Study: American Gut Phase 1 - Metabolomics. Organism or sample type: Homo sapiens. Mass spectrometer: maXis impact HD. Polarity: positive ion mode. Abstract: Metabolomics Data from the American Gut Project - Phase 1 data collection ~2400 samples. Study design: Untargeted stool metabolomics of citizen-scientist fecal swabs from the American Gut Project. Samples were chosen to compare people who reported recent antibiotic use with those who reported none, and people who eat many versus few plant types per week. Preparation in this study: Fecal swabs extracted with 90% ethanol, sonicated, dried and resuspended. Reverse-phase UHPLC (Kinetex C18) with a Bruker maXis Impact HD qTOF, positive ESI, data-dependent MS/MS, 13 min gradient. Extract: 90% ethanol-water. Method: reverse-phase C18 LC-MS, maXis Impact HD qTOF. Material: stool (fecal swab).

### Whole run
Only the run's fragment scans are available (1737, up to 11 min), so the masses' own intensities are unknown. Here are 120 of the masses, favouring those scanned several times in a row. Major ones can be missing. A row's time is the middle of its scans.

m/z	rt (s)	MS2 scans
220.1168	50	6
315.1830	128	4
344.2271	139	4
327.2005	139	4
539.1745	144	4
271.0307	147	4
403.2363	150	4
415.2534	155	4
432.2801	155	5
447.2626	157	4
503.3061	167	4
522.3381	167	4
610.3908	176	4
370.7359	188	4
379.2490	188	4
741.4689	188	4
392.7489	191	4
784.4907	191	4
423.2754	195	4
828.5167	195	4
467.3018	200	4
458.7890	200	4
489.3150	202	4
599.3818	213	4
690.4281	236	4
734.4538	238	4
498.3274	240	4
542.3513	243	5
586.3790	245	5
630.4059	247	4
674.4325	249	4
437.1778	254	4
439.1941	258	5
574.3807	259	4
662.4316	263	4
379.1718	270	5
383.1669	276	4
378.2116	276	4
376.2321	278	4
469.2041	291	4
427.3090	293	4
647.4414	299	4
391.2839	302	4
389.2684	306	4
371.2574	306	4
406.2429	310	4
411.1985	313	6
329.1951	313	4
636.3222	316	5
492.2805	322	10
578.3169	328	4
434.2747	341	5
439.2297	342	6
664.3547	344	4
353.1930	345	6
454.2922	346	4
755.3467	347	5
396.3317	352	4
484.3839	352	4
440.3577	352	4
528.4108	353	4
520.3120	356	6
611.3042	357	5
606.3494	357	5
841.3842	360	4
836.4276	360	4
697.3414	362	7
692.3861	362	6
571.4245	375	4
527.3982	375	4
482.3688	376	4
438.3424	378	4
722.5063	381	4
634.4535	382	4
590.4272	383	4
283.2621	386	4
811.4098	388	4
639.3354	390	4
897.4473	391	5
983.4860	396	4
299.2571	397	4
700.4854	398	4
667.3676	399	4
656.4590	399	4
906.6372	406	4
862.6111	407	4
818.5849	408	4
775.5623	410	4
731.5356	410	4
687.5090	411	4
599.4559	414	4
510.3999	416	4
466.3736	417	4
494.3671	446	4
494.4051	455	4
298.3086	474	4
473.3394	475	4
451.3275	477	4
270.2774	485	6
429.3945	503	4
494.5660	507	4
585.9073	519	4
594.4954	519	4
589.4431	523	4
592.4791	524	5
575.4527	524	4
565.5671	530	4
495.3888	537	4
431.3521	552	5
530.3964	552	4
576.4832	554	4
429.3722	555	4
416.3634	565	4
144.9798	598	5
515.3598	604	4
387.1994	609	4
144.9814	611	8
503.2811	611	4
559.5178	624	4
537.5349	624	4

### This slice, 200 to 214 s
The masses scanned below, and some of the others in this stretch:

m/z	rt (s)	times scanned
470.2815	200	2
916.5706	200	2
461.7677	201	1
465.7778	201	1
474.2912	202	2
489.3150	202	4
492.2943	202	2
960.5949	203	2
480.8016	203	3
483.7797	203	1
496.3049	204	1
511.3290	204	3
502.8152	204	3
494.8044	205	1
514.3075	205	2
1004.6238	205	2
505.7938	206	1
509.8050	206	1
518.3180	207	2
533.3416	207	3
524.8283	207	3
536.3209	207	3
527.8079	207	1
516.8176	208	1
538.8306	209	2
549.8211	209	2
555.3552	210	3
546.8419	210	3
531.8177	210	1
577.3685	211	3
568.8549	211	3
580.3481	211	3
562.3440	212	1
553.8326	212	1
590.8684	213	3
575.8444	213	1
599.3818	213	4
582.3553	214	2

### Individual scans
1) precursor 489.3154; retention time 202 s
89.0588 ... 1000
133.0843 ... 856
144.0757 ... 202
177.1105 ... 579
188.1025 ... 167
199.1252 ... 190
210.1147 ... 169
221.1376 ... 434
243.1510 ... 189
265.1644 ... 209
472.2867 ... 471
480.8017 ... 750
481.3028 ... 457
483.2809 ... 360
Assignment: Mass differences fit NH3 to 472.2867. By mass alone: 144.0757 C5H10N3O2+, 89.0588 C4H9O2+. Often a marker: 89.0588 (polyethylene glycol unit); isomers are possible. No formula scored well. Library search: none.

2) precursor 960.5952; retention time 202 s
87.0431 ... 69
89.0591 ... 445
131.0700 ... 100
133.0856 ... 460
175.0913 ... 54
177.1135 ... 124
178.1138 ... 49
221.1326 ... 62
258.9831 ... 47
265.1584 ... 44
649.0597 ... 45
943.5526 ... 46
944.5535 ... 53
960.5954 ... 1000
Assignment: Best ion formula, uncertain: C42H90NO22+.
Fragment ions:
- 960.5954 = precursor
- 265.1584 = C19H21O+
- 221.1326 = C17H17+
- 133.0856 = C6H13O3+
- 131.0700 = C6H11O3+
- 89.0591 = C4H9O2+
- 87.0431 = C4H7O2+

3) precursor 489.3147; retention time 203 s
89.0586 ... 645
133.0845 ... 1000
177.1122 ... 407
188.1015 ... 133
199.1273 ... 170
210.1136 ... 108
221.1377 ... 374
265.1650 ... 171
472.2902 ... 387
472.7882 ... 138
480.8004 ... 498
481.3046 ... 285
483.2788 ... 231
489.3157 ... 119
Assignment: By mass alone: 89.0586 C4H9O2+. Often a marker: 89.0586 (polyethylene glycol unit); isomers are possible. No formula scored well. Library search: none.

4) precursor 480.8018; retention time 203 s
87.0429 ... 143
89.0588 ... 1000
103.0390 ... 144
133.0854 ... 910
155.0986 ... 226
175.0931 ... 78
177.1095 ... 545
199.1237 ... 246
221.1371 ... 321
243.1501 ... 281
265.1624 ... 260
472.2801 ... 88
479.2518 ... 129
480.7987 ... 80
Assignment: By mass alone: 103.0390 C4H7O3+, 89.0588 C4H9O2+, 87.0429 C4H7O2+. Often a marker: 89.0588 (polyethylene glycol unit); isomers are possible. No formula scored well. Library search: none.

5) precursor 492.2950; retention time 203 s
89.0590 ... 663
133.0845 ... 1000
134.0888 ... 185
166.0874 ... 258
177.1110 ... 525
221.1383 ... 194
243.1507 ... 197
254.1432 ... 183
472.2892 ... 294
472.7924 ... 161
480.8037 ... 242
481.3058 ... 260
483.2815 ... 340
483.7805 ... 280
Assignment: Best ion formula, uncertain: C27H42NO7+. A better scan would help confirm this.

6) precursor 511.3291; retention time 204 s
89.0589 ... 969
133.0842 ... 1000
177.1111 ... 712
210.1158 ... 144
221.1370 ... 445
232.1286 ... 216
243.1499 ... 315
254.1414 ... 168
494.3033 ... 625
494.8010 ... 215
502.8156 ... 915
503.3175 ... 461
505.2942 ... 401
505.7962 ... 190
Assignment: Mass differences fit NH3 to 494.3033. By mass alone: 89.0589 C4H9O2+. Often a marker: 89.0589 (polyethylene glycol unit); isomers are possible. No formula scored well. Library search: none.

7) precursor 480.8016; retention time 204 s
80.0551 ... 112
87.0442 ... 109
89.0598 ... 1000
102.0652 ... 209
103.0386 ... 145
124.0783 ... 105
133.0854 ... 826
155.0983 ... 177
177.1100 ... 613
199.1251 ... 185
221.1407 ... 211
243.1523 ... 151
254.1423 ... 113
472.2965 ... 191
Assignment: By mass alone: 103.0386 C4H7O3+, 102.0652 C3H8N3O+, 89.0598 C4H9O2+, 87.0442 C4H7O2+. Often a marker: 89.0598 (polyethylene glycol unit); isomers are possible. No formula scored well. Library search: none.

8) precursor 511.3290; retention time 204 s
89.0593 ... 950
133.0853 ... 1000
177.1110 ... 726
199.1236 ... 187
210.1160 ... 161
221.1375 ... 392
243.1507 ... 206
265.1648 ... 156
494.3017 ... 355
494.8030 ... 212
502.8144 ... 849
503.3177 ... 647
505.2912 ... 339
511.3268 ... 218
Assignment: Best ion formula, uncertain: C28H47O8+. A better scan would help confirm this.

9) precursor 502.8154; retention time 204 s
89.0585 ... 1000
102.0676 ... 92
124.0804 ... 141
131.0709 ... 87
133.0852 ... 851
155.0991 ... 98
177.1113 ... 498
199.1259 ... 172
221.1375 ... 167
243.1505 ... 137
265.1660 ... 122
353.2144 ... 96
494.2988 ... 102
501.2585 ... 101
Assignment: By mass alone: 131.0709 C6H11O3+. No formula scored well. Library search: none.

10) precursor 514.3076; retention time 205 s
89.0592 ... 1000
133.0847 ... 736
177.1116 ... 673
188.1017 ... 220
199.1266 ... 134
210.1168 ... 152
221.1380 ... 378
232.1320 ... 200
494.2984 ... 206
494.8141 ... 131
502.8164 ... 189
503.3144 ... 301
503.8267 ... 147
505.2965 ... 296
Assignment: Mass differences fit HF to 494.2984. By mass alone: 89.0592 C4H9O2+. Often a marker: 89.0592 (polyethylene glycol unit); isomers are possible. No formula scored well. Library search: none.

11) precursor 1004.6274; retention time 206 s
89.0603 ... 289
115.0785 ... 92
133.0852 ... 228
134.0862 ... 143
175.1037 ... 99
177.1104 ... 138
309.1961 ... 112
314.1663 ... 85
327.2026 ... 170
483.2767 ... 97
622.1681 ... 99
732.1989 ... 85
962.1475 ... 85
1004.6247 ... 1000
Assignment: Best ion formula, uncertain: C44H94NO23+. A better scan would help confirm this.

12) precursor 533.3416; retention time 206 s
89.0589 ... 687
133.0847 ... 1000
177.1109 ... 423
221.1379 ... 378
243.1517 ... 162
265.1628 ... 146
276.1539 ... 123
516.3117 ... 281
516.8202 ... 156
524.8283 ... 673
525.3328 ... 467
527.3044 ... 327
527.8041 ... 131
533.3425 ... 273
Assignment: By mass alone: 89.0589 C4H9O2+. Often a marker: 89.0589 (polyethylene glycol unit); isomers are possible. No formula scored well. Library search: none.

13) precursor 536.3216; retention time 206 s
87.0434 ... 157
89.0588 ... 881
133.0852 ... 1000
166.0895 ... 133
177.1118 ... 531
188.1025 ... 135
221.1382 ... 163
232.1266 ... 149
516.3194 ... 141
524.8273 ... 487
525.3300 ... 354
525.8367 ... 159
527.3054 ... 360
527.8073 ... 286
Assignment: By mass alone: 89.0588 C4H9O2+, 87.0434 C4H7O2+. Often a marker: 89.0588 (polyethylene glycol unit); isomers are possible. No formula scored well. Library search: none.

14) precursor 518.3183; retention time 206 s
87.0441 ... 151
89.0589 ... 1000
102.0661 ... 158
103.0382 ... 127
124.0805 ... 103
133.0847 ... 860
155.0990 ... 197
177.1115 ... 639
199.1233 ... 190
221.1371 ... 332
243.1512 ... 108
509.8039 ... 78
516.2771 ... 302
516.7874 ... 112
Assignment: By mass alone: 103.0382 C4H7O3+, 89.0589 C4H9O2+, 87.0441 C4H7O2+. Often a marker: 89.0589 (polyethylene glycol unit); isomers are possible. No formula scored well. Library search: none.

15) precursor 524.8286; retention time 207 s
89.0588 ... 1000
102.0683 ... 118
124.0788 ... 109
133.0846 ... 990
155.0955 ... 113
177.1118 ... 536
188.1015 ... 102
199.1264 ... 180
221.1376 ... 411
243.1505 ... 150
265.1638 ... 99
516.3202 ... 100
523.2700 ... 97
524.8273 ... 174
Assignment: By mass alone: 89.0588 C4H9O2+. Often a marker: 89.0588 (polyethylene glycol unit); isomers are possible. No formula scored well. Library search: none.

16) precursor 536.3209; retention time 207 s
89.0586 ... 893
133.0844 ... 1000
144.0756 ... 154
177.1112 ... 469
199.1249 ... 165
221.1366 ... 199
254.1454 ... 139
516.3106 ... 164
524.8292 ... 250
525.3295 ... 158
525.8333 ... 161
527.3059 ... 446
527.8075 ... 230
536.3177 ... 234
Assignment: By mass alone: 144.0756 C5H10N3O2+, 89.0586 C4H9O2+. Often a marker: 89.0586 (polyethylene glycol unit); isomers are possible. No formula scored well. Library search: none.

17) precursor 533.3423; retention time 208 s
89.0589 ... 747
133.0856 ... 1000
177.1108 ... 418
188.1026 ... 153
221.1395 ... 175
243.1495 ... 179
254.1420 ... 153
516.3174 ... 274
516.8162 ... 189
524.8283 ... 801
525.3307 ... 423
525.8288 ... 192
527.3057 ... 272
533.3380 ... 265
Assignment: By mass alone: 89.0589 C4H9O2+. Often a marker: 89.0589 (polyethylene glycol unit); isomers are possible. No formula scored well. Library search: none.

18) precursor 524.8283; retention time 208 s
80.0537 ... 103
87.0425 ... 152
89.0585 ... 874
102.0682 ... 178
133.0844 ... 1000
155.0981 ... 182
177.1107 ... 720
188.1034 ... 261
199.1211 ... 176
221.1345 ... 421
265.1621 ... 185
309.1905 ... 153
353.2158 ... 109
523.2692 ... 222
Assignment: No formula scored well. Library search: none.

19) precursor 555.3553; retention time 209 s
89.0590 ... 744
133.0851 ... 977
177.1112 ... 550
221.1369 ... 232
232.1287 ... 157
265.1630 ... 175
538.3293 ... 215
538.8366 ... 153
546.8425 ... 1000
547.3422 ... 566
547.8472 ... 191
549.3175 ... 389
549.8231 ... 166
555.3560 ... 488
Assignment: Best ion formula, uncertain: C30H51O9+. A better scan would help confirm this.

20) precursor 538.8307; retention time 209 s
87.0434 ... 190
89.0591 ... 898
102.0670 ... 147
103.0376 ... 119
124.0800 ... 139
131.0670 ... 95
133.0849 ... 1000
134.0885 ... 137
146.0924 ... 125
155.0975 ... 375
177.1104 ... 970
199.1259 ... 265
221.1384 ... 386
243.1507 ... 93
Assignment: By mass alone: 89.0591 C4H9O2+, 87.0434 C4H7O2+. Often a marker: 89.0591 (polyethylene glycol unit); isomers are possible. No formula scored well. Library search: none.

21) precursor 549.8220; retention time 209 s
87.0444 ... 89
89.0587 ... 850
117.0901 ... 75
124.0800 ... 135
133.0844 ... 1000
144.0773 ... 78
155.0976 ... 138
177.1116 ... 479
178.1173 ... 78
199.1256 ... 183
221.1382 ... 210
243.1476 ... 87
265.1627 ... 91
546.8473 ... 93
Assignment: By mass alone: 89.0587 C4H9O2+, 87.0444 C4H7O2+. Often a marker: 89.0587 (polyethylene glycol unit); isomers are possible. No formula scored well. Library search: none.

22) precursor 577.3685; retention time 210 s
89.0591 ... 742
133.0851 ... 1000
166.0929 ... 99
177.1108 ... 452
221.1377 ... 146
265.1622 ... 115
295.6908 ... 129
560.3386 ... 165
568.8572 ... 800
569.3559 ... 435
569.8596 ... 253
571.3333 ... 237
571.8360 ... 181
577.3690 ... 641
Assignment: Mass differences fit NH3 to 560.3386. By mass alone: 89.0591 C4H9O2+. Often a marker: 89.0591 (polyethylene glycol unit); isomers are possible. No formula scored well. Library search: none.

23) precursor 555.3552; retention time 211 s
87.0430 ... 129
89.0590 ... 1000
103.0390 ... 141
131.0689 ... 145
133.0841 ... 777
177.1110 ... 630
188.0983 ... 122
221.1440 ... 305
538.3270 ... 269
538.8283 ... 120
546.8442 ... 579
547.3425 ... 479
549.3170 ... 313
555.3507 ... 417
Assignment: Best ion formula, uncertain: C30H51O9+. A better scan would help confirm this. Some main peaks are unassigned, so the spectrum may be mixed.

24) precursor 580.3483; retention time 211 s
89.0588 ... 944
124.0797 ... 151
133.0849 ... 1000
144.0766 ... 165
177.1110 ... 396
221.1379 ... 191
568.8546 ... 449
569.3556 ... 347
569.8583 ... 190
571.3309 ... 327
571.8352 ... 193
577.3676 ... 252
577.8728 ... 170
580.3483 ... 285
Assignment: By mass alone: 89.0588 C4H9O2+. Often a marker: 89.0588 (polyethylene glycol unit); isomers are possible. No formula scored well. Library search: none.

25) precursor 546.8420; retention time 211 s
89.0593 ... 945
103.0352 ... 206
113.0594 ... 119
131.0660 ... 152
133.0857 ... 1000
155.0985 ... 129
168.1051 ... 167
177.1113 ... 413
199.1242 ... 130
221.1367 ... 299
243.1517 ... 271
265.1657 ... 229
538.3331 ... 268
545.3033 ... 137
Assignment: By mass alone: 89.0593 C4H9O2+. Often a marker: 89.0593 (polyethylene glycol unit); isomers are possible. No formula scored well. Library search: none.

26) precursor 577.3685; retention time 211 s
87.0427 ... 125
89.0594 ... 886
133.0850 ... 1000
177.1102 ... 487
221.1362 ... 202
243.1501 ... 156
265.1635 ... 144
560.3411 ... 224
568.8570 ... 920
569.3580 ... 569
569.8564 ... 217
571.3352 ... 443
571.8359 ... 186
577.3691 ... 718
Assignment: Mass differences fit NH3 to 560.3411. By mass alone: 89.0594 C4H9O2+. Often a marker: 89.0594 (polyethylene glycol unit); isomers are possible. No formula scored well. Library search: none.

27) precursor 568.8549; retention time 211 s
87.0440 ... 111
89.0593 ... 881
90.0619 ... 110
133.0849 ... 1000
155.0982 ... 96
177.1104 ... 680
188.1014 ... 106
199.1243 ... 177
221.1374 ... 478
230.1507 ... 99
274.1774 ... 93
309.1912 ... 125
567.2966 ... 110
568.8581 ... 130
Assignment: By mass alone: 89.0593 C4H9O2+, 87.0440 C4H7O2+. Often a marker: 89.0593 (polyethylene glycol unit); isomers are possible. No formula scored well. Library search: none.

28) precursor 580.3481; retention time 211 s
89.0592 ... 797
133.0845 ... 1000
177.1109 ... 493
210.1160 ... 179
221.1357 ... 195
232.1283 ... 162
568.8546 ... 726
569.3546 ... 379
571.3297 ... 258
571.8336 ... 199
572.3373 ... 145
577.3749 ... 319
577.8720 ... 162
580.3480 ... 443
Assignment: By mass alone: 89.0592 C4H9O2+. Often a marker: 89.0592 (polyethylene glycol unit); isomers are possible. No formula scored well. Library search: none.

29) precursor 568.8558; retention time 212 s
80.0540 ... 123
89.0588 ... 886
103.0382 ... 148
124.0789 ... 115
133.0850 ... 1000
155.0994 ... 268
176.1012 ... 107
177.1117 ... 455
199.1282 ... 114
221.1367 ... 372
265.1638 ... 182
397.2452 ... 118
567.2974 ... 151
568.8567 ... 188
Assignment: By mass alone: 103.0382 C4H7O3+, 89.0588 C4H9O2+. Often a marker: 89.0588 (polyethylene glycol unit); isomers are possible. No formula scored well. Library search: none.

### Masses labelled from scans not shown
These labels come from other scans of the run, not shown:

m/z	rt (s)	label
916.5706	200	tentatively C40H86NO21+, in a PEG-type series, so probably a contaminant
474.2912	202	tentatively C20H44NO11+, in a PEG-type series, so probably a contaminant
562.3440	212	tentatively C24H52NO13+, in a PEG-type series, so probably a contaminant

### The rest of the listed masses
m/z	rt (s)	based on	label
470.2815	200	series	likely a PEG-type polymer or detergent, one of a series with steps of C2H4O
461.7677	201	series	likely a PEG-type polymer or detergent, one of a series with steps of C2H4O
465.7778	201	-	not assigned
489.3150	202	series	likely a PEG-type polymer or detergent, one of a series with steps of C2H4O
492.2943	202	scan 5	tentatively C27H42NO7+, in a PEG-type series, so probably a contaminant
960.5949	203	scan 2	tentatively C42H90NO22+, in a PEG-type series, so probably a contaminant
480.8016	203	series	likely a PEG-type polymer or detergent, one of a series with steps of C2H4O
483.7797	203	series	likely a PEG-type polymer or detergent, one of a series with steps of C2H4O
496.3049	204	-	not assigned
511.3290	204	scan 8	tentatively C28H47O8+, in a PEG-type series, so probably a contaminant
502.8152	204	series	likely a PEG-type polymer or detergent, one of a series with steps of C2H4O
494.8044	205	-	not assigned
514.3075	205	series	likely a PEG-type polymer or detergent, one of a series with steps of C2H4O
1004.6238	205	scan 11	tentatively C44H94NO23+, in a PEG-type series, so probably a contaminant
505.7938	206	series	likely a PEG-type polymer or detergent, one of a series with steps of C2H4O
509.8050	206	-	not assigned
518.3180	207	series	likely a PEG-type polymer or detergent, one of a series with steps of C2H4O
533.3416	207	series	likely a PEG-type polymer or detergent, one of a series with steps of C2H4O
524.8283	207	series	likely a PEG-type polymer or detergent, one of a series with steps of C2H4O
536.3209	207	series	likely a PEG-type polymer or detergent, one of a series with steps of C2H4O
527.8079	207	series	likely a PEG-type polymer or detergent, one of a series with steps of C2H4O
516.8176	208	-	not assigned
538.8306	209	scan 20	not assigned
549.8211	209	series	likely a PEG-type polymer or detergent, one of a series with steps of C2H4O
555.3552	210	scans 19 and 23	tentatively C30H51O9+, in a PEG-type series, so probably a contaminant
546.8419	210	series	likely a PEG-type polymer or detergent, one of a series with steps of C2H4O
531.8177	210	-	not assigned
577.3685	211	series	likely a PEG-type polymer or detergent, one of a series with steps of C2H4O
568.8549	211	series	likely a PEG-type polymer or detergent, one of a series with steps of C2H4O
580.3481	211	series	likely a PEG-type polymer or detergent, one of a series with steps of C2H4O
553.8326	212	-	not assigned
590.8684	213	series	likely a PEG-type polymer or detergent, one of a series with steps of C2H4O
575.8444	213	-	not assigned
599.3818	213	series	likely a PEG-type polymer or detergent, one of a series with steps of C2H4O
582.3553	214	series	likely a PEG-type polymer or detergent, one of a series with steps of C2H4O